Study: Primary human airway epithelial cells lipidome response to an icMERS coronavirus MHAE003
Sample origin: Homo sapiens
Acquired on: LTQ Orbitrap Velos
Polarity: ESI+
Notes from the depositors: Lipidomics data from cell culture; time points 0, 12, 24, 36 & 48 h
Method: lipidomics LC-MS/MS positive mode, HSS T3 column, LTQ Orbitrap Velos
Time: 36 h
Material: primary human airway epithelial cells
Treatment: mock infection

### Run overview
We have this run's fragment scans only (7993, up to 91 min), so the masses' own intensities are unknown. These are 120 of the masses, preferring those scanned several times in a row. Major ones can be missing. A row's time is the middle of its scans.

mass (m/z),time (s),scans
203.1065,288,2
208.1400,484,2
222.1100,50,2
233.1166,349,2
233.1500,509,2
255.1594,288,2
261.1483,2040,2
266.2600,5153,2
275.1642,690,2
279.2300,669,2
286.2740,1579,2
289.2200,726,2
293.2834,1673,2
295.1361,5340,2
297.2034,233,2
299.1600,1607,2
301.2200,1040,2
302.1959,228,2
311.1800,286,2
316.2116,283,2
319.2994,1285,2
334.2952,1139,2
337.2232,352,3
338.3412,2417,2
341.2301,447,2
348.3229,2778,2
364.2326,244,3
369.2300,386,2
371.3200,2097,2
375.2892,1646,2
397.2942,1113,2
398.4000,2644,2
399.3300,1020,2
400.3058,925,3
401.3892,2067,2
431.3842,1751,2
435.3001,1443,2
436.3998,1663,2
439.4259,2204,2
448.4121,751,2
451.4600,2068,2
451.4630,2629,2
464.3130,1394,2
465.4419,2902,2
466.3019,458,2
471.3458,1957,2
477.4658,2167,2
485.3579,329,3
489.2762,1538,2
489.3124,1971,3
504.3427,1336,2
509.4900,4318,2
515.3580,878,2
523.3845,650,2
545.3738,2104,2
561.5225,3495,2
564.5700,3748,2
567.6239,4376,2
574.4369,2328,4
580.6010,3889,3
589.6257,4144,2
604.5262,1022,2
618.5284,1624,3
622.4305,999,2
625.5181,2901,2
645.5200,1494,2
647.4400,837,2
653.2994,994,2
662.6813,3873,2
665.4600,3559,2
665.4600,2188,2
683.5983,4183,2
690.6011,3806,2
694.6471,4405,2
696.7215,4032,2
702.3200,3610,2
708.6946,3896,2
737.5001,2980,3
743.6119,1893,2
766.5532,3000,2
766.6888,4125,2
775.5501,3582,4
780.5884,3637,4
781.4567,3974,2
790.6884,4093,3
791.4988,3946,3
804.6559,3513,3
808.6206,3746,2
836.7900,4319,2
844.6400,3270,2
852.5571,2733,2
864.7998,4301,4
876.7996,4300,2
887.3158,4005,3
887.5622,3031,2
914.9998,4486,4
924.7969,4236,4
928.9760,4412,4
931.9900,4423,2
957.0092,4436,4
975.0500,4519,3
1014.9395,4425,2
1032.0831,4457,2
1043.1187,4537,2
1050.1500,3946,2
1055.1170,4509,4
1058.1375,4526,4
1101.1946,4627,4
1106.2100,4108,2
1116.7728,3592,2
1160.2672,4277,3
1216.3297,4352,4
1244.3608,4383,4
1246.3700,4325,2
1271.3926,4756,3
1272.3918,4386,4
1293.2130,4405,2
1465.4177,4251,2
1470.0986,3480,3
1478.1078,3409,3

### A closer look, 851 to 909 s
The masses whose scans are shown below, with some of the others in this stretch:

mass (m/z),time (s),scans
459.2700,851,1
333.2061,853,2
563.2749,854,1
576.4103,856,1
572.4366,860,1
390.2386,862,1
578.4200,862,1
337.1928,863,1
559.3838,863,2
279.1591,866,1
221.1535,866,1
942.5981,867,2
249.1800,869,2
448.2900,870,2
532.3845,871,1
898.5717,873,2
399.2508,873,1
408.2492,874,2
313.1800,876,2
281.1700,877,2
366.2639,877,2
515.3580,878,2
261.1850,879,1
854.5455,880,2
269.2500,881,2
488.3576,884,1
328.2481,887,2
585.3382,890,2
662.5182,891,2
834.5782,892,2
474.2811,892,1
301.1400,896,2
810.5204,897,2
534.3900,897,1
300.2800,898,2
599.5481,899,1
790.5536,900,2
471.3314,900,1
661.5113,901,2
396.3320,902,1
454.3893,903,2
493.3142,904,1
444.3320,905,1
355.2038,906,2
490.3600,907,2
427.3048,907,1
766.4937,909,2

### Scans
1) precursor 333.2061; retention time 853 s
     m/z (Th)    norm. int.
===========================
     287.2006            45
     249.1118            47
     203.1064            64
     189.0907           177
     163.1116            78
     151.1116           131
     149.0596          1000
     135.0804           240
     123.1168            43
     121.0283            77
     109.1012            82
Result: Tentative composition C20H29O4+. Confidence 0.72.
Annotated peaks: 287.2006 = C19H27O2+ (CH2O2 lost); 249.1118 = C14H17O4+ (C6H12 lost); 203.1064 = C13H15O2+; 189.0907 = C12H13O2+; 163.1116 = C11H15O+; 151.1116 = C10H15O+; 149.0596 = C9H9O2+; 135.0804 = C9H11O+; 123.1168 = C9H15+; 121.0283 = C7H5O2+; 109.1012 = C8H13+

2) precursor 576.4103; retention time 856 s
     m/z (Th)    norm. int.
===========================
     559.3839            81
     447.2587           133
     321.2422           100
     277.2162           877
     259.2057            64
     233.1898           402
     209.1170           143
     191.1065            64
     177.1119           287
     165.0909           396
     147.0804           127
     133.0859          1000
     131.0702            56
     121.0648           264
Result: Tentatively Anapoe-X-114, CC(C)(C)CC(C)(C)c1ccc(OCCOCCOCCOCCOCCOCCOCCOCCO)cc1 (C30H54O9, [M+NH4]+). Confidence 0.61.
Structure candidates for C30H54O9 [M+NH4]+, most likely first: 61% Anapoe-X-114, CC(C)(C)CC(C)(C)c1ccc(OCCOCCOCCOCCOCCOCCOCCOCCO)cc1; 39% other
Annotated peaks: 559.3839 = C30H55O9+ (NH3 lost); 447.2587 = C22H39O9+; 277.2162 = C18H29O2+; 259.2057 = C18H27O+; 233.1898 = C16H25O+; 209.1170 = C12H17O3+; 191.1065 = C12H15O2+; 177.1119 = C8H17O4+; 165.0909 = C10H13O2+; 147.0804 = C10H11O+; 133.0859 = C6H13O3+; 131.0702 = C6H11O3+; 121.0648 = C8H9O+

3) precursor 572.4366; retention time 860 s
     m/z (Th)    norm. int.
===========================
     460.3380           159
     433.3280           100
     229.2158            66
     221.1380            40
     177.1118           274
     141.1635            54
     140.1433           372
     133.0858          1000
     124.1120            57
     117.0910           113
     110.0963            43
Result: The ion is C28H62NO10+. Confidence 0.99.
Annotated peaks: 229.2158 = C14H29O2+; 221.1380 = C10H21O5+; 177.1118 = C8H17O4+; 141.1635 = C10H21+; 133.0858 = C6H13O3+; 117.0910 = C6H13O2+

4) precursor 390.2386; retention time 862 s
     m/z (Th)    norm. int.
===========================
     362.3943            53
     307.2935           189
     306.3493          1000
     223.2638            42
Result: Tentative composition C21H32N3O4+. Another ion of the same compound would help confirm this. Much of the strong signal is not assigned to this ion.

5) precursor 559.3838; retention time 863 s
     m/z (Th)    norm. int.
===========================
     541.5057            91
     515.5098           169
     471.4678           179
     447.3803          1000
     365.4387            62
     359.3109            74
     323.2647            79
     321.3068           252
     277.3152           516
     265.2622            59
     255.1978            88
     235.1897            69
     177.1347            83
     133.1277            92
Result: The ion is C30H55O9+. A better scan would help confirm this.

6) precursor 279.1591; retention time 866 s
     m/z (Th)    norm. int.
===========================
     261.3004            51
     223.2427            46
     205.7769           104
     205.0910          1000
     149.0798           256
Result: Tentative composition C16H23O4+. Much of the strong signal is not assigned to this ion.

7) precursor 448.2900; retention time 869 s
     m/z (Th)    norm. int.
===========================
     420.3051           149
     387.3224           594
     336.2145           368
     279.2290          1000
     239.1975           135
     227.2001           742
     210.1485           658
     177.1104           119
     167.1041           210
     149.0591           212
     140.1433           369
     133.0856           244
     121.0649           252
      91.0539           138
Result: Small ions: 140.1433 C9H18N+, 91.0539 C7H7+. Formula: undetermined. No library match.

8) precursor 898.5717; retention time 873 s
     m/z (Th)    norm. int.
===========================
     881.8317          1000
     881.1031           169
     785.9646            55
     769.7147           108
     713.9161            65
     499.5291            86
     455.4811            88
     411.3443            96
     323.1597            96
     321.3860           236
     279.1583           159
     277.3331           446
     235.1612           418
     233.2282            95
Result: The ion is C44H84NO17+. A better scan would help confirm this. Much of the strong signal is not assigned to this ion.

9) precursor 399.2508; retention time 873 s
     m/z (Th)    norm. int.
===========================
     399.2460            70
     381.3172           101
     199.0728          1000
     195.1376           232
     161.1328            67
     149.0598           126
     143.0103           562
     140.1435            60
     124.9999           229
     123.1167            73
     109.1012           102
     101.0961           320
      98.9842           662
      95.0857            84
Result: Likely Tri(butoxyethyl)phosphate, CCCCOCCOP(=O)(OCCOCCCC)OCCOCCCC (C18H39O7P, [M+H]+). Confidence 0.76. Class: Organic phosphoric acids and derivatives.
Structure candidates for C18H39O7P [M+H]+, most likely first: 76% Tri(butoxyethyl)phosphate, CCCCOCCOP(=O)(OCCOCCCC)OCCOCCCC; 24% other
Annotated peaks: 399.2460 = precursor; 199.0728 = C6H16O5P+; 195.1376 = C12H19O2+; 161.1328 = C12H17+; 149.0598 = C9H9O2+; 143.0103 = C2H8O5P+; 124.9999 = C2H6O4P+; 123.1167 = C9H15+; 109.1012 = C8H13+; 101.0961 = C6H13O+ (*CCOCCCC); 98.9842 = H4O4P+; 95.0857 = C7H11+

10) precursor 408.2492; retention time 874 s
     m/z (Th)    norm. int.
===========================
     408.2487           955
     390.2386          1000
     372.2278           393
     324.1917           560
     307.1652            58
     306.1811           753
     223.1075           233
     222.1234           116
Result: Tentative composition C21H34N3O5+. Confidence 0.83.
Annotated peaks: 408.2487 = precursor; 390.2386 = C21H32N3O4+ (H2O lost); 372.2278 = C21H30N3O3+ (2 H2O lost); 324.1917 = C16H26N3O4+ (C5H8O lost); 307.1652 = C16H23N2O4+; 306.1811 = C16H24N3O3+; 223.1075 = C11H15N2O3+; 222.1234 = C11H16N3O2+

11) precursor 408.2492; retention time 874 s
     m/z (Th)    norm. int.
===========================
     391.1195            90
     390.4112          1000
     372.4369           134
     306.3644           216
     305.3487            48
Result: Tentative composition C21H34N3O5+. A better scan would help confirm this. Much of the strong signal is not assigned to this ion.

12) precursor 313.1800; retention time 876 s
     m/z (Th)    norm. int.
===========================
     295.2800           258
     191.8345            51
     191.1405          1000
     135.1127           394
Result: The ion is C20H25O3+. A better scan would help confirm this. Much of the strong signal is not assigned to this ion.

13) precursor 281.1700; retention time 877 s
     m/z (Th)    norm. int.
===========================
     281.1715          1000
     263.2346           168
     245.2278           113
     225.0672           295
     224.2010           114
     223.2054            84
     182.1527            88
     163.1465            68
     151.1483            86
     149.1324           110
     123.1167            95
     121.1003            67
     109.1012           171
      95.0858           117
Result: Small ions: 151.1483 C11H19+, 149.1324 C11H17+, 123.1167 C9H15+, 109.1012 C8H13+, 95.0858 C7H11+. Formula: undetermined. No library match.

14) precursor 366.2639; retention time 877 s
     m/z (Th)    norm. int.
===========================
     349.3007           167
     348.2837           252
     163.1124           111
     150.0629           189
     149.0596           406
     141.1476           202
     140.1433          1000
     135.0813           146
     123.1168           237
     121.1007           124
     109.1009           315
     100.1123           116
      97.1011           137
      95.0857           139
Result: Tentative composition C21H36NO4+. A better scan would help confirm this. Confidence 0.79.
Structure candidates for C21H32O4 [M+NH4]+, most likely first: 10% COC(=O)C1(C)CCCC2(C)C1CCC1=CC3(C(C)C)CCC12OO3; 90% other
Annotated peaks: 163.1124 = C11H15O+; 149.0596 = C9H9O2+; 140.1433 = C9H18N+; 135.0813 = C9H11O+; 123.1168 = C9H15+; 121.1007 = C9H13+; 109.1009 = C8H13+; 100.1123 = C6H14N+; 97.1011 = C7H13+; 95.0857 = C7H11+

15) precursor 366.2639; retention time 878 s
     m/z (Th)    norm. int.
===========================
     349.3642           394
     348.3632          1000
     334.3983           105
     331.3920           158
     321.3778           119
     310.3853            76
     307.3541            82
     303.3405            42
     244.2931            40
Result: Tentative composition C21H36NO4+. A better scan would help confirm this. Much of the strong signal is not assigned to this ion.

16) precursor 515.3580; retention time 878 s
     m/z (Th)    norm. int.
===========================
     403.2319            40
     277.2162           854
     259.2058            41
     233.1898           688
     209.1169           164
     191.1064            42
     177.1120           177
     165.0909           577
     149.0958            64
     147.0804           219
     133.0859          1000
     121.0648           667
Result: Tentatively CC(C)(C)CC(C)(C)c1ccc(OCCOCCOCCOCCOCCOCCOCCO)cc1 (C28H50O8, [M+H]+). Confidence 0.67.
Structure candidates for C28H50O8 [M+H]+, most likely first: 67% CC(C)(C)CC(C)(C)c1ccc(OCCOCCOCCOCCOCCOCCOCCO)cc1; 3% CCCCCCCCc1ccc(OCCOCCOCCOCCOCCOCCOCCO)cc1; 30% other
Annotated peaks: 403.2319 = C20H35O8+; 277.2162 = C18H29O2+; 259.2058 = C18H27O+; 233.1898 = C16H25O+; 209.1169 = C12H17O3+; 191.1064 = C12H15O2+; 165.0909 = C10H13O2+; 149.0958 = C10H13O+; 147.0804 = C10H11O+; 121.0648 = C8H9O+

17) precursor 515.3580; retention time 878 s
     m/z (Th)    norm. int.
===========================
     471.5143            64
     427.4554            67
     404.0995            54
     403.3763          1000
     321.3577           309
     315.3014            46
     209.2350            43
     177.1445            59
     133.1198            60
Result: The ion is C28H51O8+. A better scan would help confirm this.

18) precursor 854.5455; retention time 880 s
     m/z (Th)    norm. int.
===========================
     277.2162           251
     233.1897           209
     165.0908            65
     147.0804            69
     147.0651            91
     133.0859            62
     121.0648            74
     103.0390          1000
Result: Tentatively CCCCCCCCc1ccc(OCCOCCOCCOCCOCCOCCOCCOCCOCCOCCOCCOCCOCCOCC(=O)O)cc1 or a related isomer (C42H76O16, [M+NH4]+). Confidence 0.51.
Annotated peaks: 277.2162 = C18H29O2+; 233.1897 = C16H25O+; 165.0908 = C10H13O2+; 147.0804 = C10H11O+; 147.0651 = C6H11O4+; 133.0859 = C6H13O3+; 121.0648 = C8H9O+; 103.0390 = C4H7O3+

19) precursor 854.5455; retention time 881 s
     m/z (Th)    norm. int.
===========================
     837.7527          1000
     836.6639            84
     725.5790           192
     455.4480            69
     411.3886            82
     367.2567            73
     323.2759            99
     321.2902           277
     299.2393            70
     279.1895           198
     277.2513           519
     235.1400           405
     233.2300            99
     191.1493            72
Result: The ion is C42H80NO16+. A better scan would help confirm this. Much of the strong signal is not assigned to this ion.

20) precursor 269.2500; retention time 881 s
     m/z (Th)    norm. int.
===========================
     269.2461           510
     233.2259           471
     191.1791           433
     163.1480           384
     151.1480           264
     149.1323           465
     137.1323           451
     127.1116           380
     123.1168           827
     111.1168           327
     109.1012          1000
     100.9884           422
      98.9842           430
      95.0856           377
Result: Formula: undetermined. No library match.

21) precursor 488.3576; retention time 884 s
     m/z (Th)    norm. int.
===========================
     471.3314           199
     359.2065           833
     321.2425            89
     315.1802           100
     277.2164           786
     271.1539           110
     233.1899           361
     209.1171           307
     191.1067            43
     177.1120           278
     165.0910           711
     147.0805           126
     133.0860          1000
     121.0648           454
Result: Likely CC(C)(C)CC(C)(C)c1ccc(OCCOCCOCCOCCOCCOCCO)cc1 (C26H46O7, [M+NH4]+). Confidence 0.73.
Structure candidates for C26H46O7 [M+NH4]+, most likely first: 73% CC(C)(C)CC(C)(C)c1ccc(OCCOCCOCCOCCOCCOCCO)cc1; 27% other
Annotated peaks: 471.3314 = C26H47O7+ (NH3 lost); 359.2065 = C18H31O7+ (*c1ccc(OCCOCCOCCOCCOCCOCCO)cc1); 315.1802 = C16H27O6+; 271.1539 = C14H23O5+; 233.1899 = C16H25O+ (*CCOc1ccc(C(C)(C)CC(C)(C)C)cc1); 209.1171 = C12H17O3+; 191.1067 = C12H15O2+; 165.0910 = C10H13O2+; 147.0805 = C10H11O+; 121.0648 = C8H9O+

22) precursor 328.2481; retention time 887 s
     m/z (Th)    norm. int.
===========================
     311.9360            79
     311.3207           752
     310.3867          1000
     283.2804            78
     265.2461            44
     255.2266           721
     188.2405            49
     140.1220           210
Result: The ion is C18H34NO4+. A better scan would help confirm this. Much of the strong signal is not assigned to this ion.

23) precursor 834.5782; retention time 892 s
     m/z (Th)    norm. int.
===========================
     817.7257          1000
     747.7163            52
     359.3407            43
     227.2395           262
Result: Tentative composition C40H84NO16+. A better scan would help confirm this. Much of the strong signal is not assigned to this ion.

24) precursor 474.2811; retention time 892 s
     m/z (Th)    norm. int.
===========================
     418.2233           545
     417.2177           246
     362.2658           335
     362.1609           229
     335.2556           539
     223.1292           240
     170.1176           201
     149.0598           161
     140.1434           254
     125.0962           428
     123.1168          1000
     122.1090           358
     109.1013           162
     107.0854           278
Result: Small ions: 140.1434 C9H18N+, 123.1168 C9H15+, 109.1013 C8H13+, 107.0854 C8H11+. Candidate ion formulas, none certain: C27H40NO6+, score 0.15. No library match.

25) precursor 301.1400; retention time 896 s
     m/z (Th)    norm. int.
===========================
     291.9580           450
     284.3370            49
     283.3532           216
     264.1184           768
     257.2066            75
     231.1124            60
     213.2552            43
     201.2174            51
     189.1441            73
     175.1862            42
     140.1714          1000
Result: Tentative composition C16H22NaO4+. A better scan would help confirm this. Much of the strong signal is not assigned to this ion.

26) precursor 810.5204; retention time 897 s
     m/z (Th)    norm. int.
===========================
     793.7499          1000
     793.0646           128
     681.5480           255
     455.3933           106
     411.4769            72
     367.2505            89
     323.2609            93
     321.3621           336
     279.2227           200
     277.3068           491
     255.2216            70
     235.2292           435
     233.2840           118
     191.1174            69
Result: The ion is C40H76NO15+. A better scan would help confirm this. Much of the strong signal is not assigned to this ion.

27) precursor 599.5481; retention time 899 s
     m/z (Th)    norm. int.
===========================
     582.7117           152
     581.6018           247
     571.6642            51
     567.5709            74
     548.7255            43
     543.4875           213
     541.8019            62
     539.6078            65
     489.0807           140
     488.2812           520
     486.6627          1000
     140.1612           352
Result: Tentative composition C35H67N8+. A better scan would help confirm this.

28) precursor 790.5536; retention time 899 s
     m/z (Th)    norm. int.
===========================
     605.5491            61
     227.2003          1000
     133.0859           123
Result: Tentatively CCCCCCCCCCCC(=O)OCCOCCOCCOCCOCCOCCOCCOCCOCCOCCOCCOCCOCCO or a related isomer (C38H76O15, [M+NH4]+). A better scan would help confirm this. Confidence 0.61.
Annotated peaks: 227.2003 = C14H27O2+; 133.0859 = C6H13O3+

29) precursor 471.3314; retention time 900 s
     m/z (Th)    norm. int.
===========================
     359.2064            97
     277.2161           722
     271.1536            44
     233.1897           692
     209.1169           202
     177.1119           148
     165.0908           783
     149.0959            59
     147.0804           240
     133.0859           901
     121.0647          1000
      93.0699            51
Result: Tentatively CC(C)(C)CC(C)(C)c1ccc(OCCOCCOCCOCCOCCOCCO)cc1 (C26H46O7, [M+H]+). Confidence 0.67. Class: Benzene and substituted derivatives.
Structure candidates for C26H46O7 [M+H]+, most likely first: 67% CC(C)(C)CC(C)(C)c1ccc(OCCOCCOCCOCCOCCOCCO)cc1; 33% other
Annotated peaks: 359.2064 = C18H31O7+; 277.2161 = C18H29O2+; 271.1536 = C14H23O5+; 233.1897 = C16H25O+; 209.1169 = C12H17O3+; 165.0908 = C10H13O2+; 149.0959 = C10H13O+; 147.0804 = C10H11O+; 121.0647 = C8H9O+; 93.0699 = C7H9+

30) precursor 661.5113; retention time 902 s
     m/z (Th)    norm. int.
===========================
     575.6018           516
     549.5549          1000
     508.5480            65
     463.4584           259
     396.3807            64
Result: Reads as inorganic or metal-containing ion. A better scan would help confirm this. Confidence 0.77.

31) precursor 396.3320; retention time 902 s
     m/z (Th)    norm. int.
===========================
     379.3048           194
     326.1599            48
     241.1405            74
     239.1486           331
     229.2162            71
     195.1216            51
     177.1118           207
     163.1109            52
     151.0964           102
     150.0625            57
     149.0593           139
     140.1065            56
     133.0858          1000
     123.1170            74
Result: Likely formula C20H42O6 ([M+NH4]+, ion C20H46NO6+). Confidence 0.94. Class: Organooxygen compounds.
Structure candidates for C20H42O6 [M+NH4]+, most likely first: 46% 2-[2-[2-[2-(2-decoxyethoxy)ethoxy]ethoxy]ethoxy]ethanol, CCCCCCCCCCOCCOCCOCCOCCOCCO; 5% CCCCCC(C)CCCOCCOCCOCCOCCOCCO; 5% CCCCCCC(C)CCOCCOCCOCCOCCOCCO; 4% CC(C)CCCCCCCOCCOCCOCCOCCOCCO; 3% CCCCCCCC(C)COCCOCCOCCOCCOCCO; 37% other
Annotated peaks: 379.3048 = C20H43O6+ (NH3 lost); 239.1486 = C10H23O6+; 195.1216 = C8H19O5+; 177.1118 = C8H17O4+; 163.1109 = C11H15O+; 151.0964 = C6H15O4+; 133.0858 = C6H13O3+; 123.1170 = C9H15+

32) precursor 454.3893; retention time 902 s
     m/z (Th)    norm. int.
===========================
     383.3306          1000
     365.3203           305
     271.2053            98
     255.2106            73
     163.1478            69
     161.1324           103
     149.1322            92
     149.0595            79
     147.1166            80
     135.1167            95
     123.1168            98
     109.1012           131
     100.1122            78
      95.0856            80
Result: Small ions: 163.1478 C12H19+, 161.1324 C12H17+, 149.1322 C11H17+, 147.1166 C11H15+, 135.1167 C10H15+, 123.1168 C9H15+, 109.1012 C8H13+, 100.1122 C6H14N+, 95.0856 C7H11+. Candidate ion formulas, none certain: C27H52NO4+, score 0.36. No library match.

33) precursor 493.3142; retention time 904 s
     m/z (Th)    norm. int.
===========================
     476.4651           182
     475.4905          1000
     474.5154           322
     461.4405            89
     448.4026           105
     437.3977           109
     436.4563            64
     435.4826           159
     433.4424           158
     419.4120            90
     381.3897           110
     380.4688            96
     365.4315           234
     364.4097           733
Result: Elutes with scan 29, and the two masses fit one molecule, C26H46O7, as [M+H]+ there and [M+Na]+ here. The ion is then C26H46NaO7+.

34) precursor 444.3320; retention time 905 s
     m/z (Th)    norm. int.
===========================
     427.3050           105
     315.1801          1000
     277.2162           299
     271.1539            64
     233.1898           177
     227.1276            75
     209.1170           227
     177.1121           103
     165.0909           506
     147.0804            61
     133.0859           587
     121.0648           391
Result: Likely CC(C)(C)CC(C)(C)c1ccc(OCCOCCOCCOCCOCCO)cc1 (C24H42O6, [M+NH4]+). Confidence 0.71.
Structure candidates for C24H42O6 [M+NH4]+, most likely first: 71% CC(C)(C)CC(C)(C)c1ccc(OCCOCCOCCOCCOCCO)cc1; 4% CCCCCC(C)(C)c1ccc(OCCOCCOCCOCCOCCO)cc1; 25% other
Annotated peaks: 427.3050 = C24H43O6+ (NH3 lost); 315.1801 = C16H27O6+ (*c1ccc(OCCOCCOCCOCCOCCO)cc1); 271.1539 = C14H23O5+; 233.1898 = C16H25O+ (*CCOc1ccc(C(C)(C)CC(C)(C)C)cc1); 227.1276 = C12H19O4+; 209.1170 = C12H17O3+; 165.0909 = C10H13O2+; 147.0804 = C10H11O+; 121.0648 = C8H9O+

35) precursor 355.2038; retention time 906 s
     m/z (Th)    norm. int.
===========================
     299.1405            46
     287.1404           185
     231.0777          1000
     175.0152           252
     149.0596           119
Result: Tentative composition C19H32O4P+. Confidence 0.61.
Annotated peaks: 299.1405 = C15H24O4P+ (C4H8 lost); 287.1404 = C14H24O4P+ (C5H8 lost); 231.0777 = C10H16O4P+; 175.0152 = C6H8O4P+

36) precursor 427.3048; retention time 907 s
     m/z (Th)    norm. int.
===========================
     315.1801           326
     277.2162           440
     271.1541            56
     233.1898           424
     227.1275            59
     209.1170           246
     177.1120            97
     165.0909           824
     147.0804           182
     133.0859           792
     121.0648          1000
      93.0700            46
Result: Comes out with scan 34, and together they fit one molecule, C24H42O6, as [M+NH4]+ there and [M+H]+ here. Tentatively CC(C)(C)CC(C)(C)c1ccc(OCCOCCOCCOCCOCCO)cc1 (C24H42O6, [M+H]+). Confidence 0.69.
Structure candidates for C24H42O6 [M+H]+, most likely first: 69% CC(C)(C)CC(C)(C)c1ccc(OCCOCCOCCOCCOCCO)cc1; 4% CCCCCC(C)(C)c1ccc(OCCOCCOCCOCCOCCO)cc1; 27% other
Annotated peaks: 315.1801 = C16H27O6+; 277.2162 = C18H29O2+; 271.1541 = C14H23O5+; 233.1898 = C16H25O+; 227.1275 = C12H19O4+; 209.1170 = C12H17O3+; 165.0909 = C10H13O2+; 147.0804 = C10H11O+; 121.0648 = C8H9O+; 93.0700 = C7H9+

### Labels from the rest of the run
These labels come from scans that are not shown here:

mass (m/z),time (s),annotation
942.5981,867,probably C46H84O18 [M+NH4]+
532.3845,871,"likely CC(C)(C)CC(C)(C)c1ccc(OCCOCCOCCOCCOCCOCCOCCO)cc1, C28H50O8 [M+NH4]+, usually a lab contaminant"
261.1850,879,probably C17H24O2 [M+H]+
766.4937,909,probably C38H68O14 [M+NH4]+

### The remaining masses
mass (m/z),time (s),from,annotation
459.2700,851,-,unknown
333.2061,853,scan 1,tentatively C20H29O4+
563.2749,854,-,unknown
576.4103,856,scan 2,"tentatively Anapoe-X-114, C30H54O9 [M+NH4]+, usually a lab contaminant"
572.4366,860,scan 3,C28H62NO10+
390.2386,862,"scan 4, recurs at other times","tentatively C21H32N3O4+ (the spectrum may be mixed) (perhaps background, or a peak's tail)"
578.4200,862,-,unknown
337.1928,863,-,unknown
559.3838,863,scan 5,probably C30H55O9+
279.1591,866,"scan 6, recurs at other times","tentatively C16H23O4+ (the spectrum may be mixed) (perhaps background, or a peak's tail)"
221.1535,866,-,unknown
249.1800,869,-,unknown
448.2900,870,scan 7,unknown
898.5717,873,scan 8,probably C44H84NO17+ (the spectrum may be mixed)
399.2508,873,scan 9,"likely Tri(butoxyethyl)phosphate, C18H39O7P [M+H]+, usually a lab contaminant"
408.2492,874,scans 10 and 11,tentatively C21H34N3O5+
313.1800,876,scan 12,probably C20H25O3+ (the spectrum may be mixed)
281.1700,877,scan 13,unknown
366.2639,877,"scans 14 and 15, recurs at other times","tentatively C21H36NO4+ (perhaps background, or a peak's tail)"
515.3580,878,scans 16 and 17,"tentatively CC(C)(C)CC(C)(C)c1ccc(OCCOCCOCCOCCOCCOCCOCCO)cc1, C28H50O8 [M+H]+, usually a lab contaminant"
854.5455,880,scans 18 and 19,"tentatively CCCCCCCCc1ccc(OCCOCCOCCOCCOCCOCCOCCOCCOCCOCCOCCOCCOCCOCC(=O)O)cc1 or an isomer, C42H76O16 [M+NH4]+, usually a lab contaminant"
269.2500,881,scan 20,unknown
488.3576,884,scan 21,"likely CC(C)(C)CC(C)(C)c1ccc(OCCOCCOCCOCCOCCOCCO)cc1, C26H46O7 [M+NH4]+, usually a lab contaminant"
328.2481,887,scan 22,probably C18H34NO4+ (the spectrum may be mixed)
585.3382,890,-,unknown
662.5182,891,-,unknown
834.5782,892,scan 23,tentatively C40H84NO16+ (the spectrum may be mixed)
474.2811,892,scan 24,unknown
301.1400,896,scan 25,tentatively C16H22NaO4+ (the spectrum may be mixed)
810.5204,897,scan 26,probably C40H76NO15+ (the spectrum may be mixed)
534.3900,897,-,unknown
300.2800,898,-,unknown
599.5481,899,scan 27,tentatively C35H67N8+
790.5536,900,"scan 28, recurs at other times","tentatively CCCCCCCCCCCC(=O)OCCOCCOCCOCCOCCOCCOCCOCCOCCOCCOCCOCCOCCO or an isomer, C38H76O15 [M+NH4]+, usually a lab contaminant (perhaps background, or a peak's tail)"
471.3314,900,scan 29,"tentatively CC(C)(C)CC(C)(C)c1ccc(OCCOCCOCCOCCOCCOCCO)cc1, C26H46O7 [M+H]+, usually a lab contaminant"
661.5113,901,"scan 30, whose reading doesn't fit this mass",unknown
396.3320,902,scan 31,probably C20H42O6 [M+NH4]+
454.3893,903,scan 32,unknown
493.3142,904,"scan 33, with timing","probably [M+Na]+ of the molecule that gives 471.3314 (C26H46O7), usually a lab contaminant"
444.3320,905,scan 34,"likely CC(C)(C)CC(C)(C)c1ccc(OCCOCCOCCOCCOCCO)cc1, C24H42O6 [M+NH4]+, usually a lab contaminant"
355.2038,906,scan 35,tentatively C19H32O4P+
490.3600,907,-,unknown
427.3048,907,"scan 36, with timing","probably [M+H]+ of the molecule that gives 444.3320 (likely CC(C)(C)CC(C)(C)c1ccc(OCCOCCOCCOCCOCCO)cc1), usually a lab contaminant"

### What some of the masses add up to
- At 900 s, 2 masses probably come from one molecule, tentatively CC(C)(C)CC(C)(C)c1ccc(OCCOCCOCCOCCOCCOCCO)cc1 (C26H46O7), usually a lab contaminant: 471.3314 [M+H]+ and 493.3142 [M+Na]+.
- At 905 s, 2 masses probably come from one molecule, likely CC(C)(C)CC(C)(C)c1ccc(OCCOCCOCCOCCOCCO)cc1 (C24H42O6), usually a lab contaminant: 444.3320 [M+NH4]+ and 427.3048 [M+H]+.